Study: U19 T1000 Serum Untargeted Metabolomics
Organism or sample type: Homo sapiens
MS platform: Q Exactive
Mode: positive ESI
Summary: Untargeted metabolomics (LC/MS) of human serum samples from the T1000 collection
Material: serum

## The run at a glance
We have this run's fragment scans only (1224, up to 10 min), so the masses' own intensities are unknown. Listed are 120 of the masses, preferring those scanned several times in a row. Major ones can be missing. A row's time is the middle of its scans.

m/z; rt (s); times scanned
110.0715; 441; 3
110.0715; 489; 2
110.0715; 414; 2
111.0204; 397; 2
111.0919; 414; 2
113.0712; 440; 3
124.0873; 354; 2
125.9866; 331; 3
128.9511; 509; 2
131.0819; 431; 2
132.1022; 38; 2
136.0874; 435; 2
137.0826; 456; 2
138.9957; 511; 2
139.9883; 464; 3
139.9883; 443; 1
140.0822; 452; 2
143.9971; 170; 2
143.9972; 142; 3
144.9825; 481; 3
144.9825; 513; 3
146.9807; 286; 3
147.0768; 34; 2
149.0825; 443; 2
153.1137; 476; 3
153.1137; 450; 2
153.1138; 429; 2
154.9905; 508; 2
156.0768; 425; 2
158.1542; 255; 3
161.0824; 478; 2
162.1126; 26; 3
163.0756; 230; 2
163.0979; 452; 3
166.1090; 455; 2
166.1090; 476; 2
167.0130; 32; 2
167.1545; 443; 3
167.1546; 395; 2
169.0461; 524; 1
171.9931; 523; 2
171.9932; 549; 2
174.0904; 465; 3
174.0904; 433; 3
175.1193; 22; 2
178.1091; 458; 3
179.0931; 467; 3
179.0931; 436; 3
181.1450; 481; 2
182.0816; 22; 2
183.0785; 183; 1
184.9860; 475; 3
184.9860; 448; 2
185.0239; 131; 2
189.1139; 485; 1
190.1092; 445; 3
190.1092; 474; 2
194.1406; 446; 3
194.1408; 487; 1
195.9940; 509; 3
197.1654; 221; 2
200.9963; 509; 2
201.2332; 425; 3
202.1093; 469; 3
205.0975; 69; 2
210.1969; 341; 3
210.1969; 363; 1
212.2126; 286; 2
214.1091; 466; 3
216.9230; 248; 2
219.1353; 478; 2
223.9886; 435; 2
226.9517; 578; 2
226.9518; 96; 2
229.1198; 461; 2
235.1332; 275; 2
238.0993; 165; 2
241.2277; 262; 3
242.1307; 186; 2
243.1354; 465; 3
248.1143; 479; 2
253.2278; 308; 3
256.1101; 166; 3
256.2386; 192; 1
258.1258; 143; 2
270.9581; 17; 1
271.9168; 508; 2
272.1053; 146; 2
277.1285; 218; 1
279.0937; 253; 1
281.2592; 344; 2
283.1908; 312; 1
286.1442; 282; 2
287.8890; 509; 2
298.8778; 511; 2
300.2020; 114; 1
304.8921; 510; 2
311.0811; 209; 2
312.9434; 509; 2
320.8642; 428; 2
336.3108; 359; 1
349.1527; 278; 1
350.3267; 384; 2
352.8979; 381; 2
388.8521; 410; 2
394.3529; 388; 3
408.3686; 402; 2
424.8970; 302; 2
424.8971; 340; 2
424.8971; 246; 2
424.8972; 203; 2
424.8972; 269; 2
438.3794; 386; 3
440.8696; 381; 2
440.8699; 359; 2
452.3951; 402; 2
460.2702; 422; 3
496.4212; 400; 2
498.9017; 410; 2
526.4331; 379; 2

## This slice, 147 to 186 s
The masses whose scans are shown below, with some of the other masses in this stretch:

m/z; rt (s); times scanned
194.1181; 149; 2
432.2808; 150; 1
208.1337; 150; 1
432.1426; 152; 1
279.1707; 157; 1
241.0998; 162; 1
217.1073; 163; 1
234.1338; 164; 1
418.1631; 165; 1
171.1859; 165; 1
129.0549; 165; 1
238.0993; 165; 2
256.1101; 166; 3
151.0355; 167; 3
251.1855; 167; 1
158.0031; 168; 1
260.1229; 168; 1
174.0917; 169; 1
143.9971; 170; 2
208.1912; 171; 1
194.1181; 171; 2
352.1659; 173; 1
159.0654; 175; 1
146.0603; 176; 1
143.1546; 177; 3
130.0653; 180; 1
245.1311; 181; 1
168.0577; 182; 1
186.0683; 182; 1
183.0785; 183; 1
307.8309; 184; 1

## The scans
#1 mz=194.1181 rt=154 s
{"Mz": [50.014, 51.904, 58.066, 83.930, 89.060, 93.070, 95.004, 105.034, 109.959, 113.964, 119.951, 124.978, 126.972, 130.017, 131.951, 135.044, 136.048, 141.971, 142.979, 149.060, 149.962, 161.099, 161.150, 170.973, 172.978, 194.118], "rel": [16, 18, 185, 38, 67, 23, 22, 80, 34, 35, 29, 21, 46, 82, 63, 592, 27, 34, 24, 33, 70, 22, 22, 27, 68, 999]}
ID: Best ion formula, uncertain: C11H16NO2+. Estimated probability 0.66.
Chance of each structure for C11H16NO2 [M]+: (3-carboxyphenyl)methyl-trimethylazanium, C[N+](C)(C)Cc1cccc(C(=O)O)c1 (0.39); (4-carboxyphenyl)methyl-trimethylazanium, C[N+](C)(C)Cc1ccc(C(=O)O)cc1 (0.05); something else (0.56)

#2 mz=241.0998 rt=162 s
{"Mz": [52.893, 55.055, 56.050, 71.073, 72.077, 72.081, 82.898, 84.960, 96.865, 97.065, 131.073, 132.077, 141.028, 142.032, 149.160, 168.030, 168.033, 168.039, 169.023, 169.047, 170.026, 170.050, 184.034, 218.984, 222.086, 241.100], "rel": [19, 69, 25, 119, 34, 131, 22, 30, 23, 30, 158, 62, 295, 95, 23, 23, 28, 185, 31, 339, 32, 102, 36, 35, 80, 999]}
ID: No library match. No formula scored well. By mass alone: 97.065 C6H9O+, 72.081 C4H10N+, 56.050 C3H6N+, 55.055 C4H7+.

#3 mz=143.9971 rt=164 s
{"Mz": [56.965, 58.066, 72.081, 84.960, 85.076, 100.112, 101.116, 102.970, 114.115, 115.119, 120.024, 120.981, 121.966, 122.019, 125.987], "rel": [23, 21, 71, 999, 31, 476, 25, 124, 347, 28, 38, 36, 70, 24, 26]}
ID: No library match. No formula scored well.

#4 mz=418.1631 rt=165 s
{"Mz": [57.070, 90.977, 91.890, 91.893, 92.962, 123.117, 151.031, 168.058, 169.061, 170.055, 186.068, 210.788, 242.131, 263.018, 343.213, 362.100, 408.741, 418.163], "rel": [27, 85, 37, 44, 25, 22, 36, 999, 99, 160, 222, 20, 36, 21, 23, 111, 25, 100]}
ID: Likely CC(NC(C)(C)C)C(OC1OC(C(=O)O)C(O)C(O)C1O)c1cccc(Cl)c1 or a close isomer (C19H28ClNO7, [M+H]+). Estimated probability 0.73. Class: Organooxygen compounds.

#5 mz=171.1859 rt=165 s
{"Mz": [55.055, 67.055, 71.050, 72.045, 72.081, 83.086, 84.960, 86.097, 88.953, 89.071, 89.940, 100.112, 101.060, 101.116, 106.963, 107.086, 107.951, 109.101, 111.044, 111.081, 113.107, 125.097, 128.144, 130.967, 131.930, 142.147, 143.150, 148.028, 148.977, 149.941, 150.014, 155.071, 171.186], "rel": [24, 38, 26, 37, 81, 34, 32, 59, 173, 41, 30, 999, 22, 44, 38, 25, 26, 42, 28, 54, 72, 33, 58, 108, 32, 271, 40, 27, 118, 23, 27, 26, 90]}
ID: Ion C10H23N2+, likely [M+H]+ of C10H22N2; structure open. Estimated probability 0.87.
Chance of each structure for C10H22N2 [M+H]+: N,N,N',N'-tetraethylethene-1,2-diamine, CCN(C=CN(CC)CC)CC (0.17); something else (0.83)

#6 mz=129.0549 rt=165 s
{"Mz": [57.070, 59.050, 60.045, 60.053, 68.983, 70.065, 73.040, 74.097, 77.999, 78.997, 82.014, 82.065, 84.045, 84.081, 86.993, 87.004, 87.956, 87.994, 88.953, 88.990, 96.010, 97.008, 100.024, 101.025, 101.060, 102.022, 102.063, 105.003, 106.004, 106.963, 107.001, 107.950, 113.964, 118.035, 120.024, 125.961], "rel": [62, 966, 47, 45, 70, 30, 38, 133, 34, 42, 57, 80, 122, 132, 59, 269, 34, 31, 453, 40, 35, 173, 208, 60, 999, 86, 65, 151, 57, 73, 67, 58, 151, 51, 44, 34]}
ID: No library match. No formula scored well. Mass differences fit CO to 101.060. By mass alone: 101.060 C5H9O2+, 84.045 C4H6NO+, 59.050 C3H7O+, 57.070 C4H9+.

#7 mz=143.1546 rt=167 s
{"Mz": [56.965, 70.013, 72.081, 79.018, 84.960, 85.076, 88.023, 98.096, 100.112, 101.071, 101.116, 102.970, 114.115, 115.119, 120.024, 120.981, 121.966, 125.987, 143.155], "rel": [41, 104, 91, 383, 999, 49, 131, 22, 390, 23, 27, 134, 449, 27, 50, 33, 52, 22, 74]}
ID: Ion C8H19N2+, likely [M+H]+ of C8H18N2; structure open. Some main peaks are unassigned, so the spectrum may be mixed.

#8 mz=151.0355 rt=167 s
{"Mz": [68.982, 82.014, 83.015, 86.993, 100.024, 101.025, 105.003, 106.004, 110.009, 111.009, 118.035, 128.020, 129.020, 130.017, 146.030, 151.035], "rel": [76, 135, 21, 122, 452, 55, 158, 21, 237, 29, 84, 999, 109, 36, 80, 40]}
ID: Reads as magnesium adduct ion (MgC5H7N2O2+). Estimated probability 0.79.

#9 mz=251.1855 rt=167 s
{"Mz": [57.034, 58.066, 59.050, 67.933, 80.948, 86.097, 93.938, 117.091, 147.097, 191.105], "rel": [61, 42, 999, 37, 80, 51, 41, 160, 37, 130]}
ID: Ion C12H27O5+, likely [M+H]+ of C12H26O5; structure open. Estimated probability 0.92. Class: Organooxygen compounds. A better scan would help confirm this.
Chance of each structure for C12H26O5 [M+H]+: Tetrapropylene glycol, CC(O)COC(C)COC(C)COC(C)CO (0.47); CC(O)COC(C)COCC(C)OCC(C)O (0.05); 1-[2-[2-(2-hydroxypropoxy)propoxy]propoxy]propan-2-ol, CC(O)COCC(C)OCC(C)OCC(C)O (0.05); CC(O)COCC(C)OC(C)COCC(C)O (0.04); something else (0.39)

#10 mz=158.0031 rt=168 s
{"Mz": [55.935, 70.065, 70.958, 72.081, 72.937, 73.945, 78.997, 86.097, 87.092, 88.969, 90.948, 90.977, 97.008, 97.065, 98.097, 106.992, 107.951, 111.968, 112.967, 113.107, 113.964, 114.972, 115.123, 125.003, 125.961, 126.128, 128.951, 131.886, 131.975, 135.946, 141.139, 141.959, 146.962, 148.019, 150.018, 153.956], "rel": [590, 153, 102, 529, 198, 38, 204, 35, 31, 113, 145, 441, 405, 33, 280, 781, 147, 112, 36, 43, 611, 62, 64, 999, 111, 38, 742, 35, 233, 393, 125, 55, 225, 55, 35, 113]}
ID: Likely inorganic or metal-containing ion. A better scan would help confirm this. Estimated probability 0.78.

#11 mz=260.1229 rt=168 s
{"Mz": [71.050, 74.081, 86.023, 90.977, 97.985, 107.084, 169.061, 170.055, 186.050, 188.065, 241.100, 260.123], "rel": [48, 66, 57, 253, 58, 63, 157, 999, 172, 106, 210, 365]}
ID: Best ion formula, uncertain: C13H21ClNO2+. What was isolated is the M+2 isotope of that ion.

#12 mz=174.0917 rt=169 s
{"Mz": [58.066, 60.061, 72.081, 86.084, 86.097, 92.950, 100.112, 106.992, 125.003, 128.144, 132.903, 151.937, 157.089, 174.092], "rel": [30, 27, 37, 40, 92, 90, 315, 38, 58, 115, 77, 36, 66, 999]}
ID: Best ion formula, uncertain: C11H12NO+. A better scan would help confirm this.

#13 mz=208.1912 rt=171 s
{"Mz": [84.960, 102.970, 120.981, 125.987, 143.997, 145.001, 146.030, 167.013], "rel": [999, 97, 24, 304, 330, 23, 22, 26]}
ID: Best ion formula, uncertain: C10H26NO3+. This spectrum alone may not be enough to confirm it. Some main peaks are unassigned, so the spectrum may be mixed.

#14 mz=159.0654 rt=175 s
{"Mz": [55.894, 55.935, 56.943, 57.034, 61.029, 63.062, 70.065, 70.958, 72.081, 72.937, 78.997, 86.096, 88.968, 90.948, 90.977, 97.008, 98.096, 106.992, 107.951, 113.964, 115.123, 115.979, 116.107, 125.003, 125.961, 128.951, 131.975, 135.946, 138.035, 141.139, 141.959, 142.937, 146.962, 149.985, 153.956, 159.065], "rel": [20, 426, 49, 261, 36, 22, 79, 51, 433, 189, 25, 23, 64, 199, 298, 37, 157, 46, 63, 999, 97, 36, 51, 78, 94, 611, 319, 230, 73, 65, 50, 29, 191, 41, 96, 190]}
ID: Ion formula C7H11O4+; adduct and structure open. A better scan would help confirm this. Some main peaks are unassigned, so the spectrum may be mixed.

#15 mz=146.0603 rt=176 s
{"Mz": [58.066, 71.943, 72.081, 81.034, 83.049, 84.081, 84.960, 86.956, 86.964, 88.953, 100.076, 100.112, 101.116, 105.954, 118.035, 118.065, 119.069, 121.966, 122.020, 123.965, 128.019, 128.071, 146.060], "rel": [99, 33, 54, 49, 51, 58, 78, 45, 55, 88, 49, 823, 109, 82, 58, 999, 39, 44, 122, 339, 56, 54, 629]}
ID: Ion formula C9H8NO+; adduct and structure open.

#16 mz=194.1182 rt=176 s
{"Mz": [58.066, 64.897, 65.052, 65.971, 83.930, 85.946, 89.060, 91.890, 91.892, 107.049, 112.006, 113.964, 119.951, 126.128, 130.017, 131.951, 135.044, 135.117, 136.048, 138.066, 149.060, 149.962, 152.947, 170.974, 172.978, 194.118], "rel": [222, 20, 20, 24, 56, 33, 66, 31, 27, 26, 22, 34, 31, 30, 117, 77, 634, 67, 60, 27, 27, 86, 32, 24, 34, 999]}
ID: Best ion formula, uncertain: C11H16NO2+. Estimated probability 0.62.
Chance of each structure: (3-carboxyphenyl)methyl-trimethylazanium, C[N+](C)(C)Cc1cccc(C(=O)O)c1 as [M]+ (0.34); (4-carboxyphenyl)methyl-trimethylazanium, C[N+](C)(C)Cc1ccc(C(=O)O)cc1 as [M]+ (0.12); 1,3-Benzodioxolylbutanamine, CCC(N)Cc1ccc2c(c1)OCO2 as [M+H]+ (0.05); something else (0.49)

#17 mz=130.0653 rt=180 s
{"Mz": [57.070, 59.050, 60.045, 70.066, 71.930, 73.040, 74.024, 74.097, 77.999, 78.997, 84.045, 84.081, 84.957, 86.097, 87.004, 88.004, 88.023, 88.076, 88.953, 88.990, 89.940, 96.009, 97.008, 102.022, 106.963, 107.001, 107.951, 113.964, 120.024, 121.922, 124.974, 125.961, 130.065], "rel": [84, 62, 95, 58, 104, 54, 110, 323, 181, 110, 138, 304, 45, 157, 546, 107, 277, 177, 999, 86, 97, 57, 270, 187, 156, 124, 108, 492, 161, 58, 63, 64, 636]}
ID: Best ion formula, uncertain: C9H8N+. This ion alone may not settle the call. Some main peaks are unassigned, so the spectrum may be mixed.

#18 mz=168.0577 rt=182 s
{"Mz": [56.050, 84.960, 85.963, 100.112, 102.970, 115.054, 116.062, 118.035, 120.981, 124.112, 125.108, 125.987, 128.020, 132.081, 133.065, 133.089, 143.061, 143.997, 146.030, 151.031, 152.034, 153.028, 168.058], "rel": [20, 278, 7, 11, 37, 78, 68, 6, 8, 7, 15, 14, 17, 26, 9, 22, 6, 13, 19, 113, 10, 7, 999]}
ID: Ion formula C9H11ClN+; adduct and structure open. This ion alone may not settle the call.

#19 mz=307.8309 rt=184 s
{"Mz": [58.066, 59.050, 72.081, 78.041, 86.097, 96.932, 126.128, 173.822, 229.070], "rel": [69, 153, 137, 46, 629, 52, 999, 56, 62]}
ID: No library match. No formula scored well. By mass alone: 86.097 C5H12N+, 72.081 C4H10N+, 59.050 C3H7O+, 58.066 C3H8N+.

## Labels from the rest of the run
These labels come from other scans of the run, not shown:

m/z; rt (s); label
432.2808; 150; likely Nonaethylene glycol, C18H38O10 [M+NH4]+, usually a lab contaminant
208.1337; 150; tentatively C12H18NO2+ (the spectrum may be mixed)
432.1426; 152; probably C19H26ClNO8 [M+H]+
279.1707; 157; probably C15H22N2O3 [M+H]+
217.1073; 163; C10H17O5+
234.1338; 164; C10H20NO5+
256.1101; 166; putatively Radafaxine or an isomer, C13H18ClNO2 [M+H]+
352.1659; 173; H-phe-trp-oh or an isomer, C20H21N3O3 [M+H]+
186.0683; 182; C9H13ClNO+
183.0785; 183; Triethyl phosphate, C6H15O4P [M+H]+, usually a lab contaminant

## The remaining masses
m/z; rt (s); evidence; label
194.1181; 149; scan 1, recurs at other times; tentatively C11H16NO2+ (perhaps background, or a peak's tail)
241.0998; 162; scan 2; not assigned
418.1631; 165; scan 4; likely CC(NC(C)(C)C)C(OC1OC(C(=O)O)C(O)C(O)C1O)c1cccc(Cl)c1 or an isomer, C19H28ClNO7 [M+H]+
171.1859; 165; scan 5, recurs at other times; probably C10H22N2 [M+H]+ (perhaps background, or a peak's tail)
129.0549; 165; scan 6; not assigned
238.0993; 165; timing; probably [M+H-H2O]+ of the molecule that gives 256.1101 (putatively Radafaxine or an isomer)
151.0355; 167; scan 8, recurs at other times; probably a magnesium adduct ion (perhaps background, or a peak's tail)
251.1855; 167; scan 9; probably C12H26O5 [M+H]+
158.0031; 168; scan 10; probably an inorganic or metal-containing ion
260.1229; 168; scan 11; perhaps an isotope peak of C13H21ClNO2+
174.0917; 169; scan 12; tentatively C11H12NO+
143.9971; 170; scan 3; not assigned
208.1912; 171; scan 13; tentatively C10H26NO3+ (the spectrum may be mixed)
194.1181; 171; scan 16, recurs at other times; tentatively C11H16NO2+ (perhaps background, or a peak's tail)
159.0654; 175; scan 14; probably C7H11O4+ (the spectrum may be mixed)
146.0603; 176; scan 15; probably C9H8NO+
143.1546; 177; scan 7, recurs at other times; probably C8H18N2 [M+H]+ (the spectrum may be mixed) (perhaps background, or a peak's tail)
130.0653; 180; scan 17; tentatively C9H8N+ (the spectrum may be mixed)
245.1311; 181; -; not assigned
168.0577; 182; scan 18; probably C9H11ClN+
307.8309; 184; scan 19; not assigned

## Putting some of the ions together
- At 166 s, 2 masses probably come from one molecule, putatively Radafaxine or an isomer (C13H18ClNO2): 256.1101 [M+H]+ and 238.0993 [M+H-H2O]+.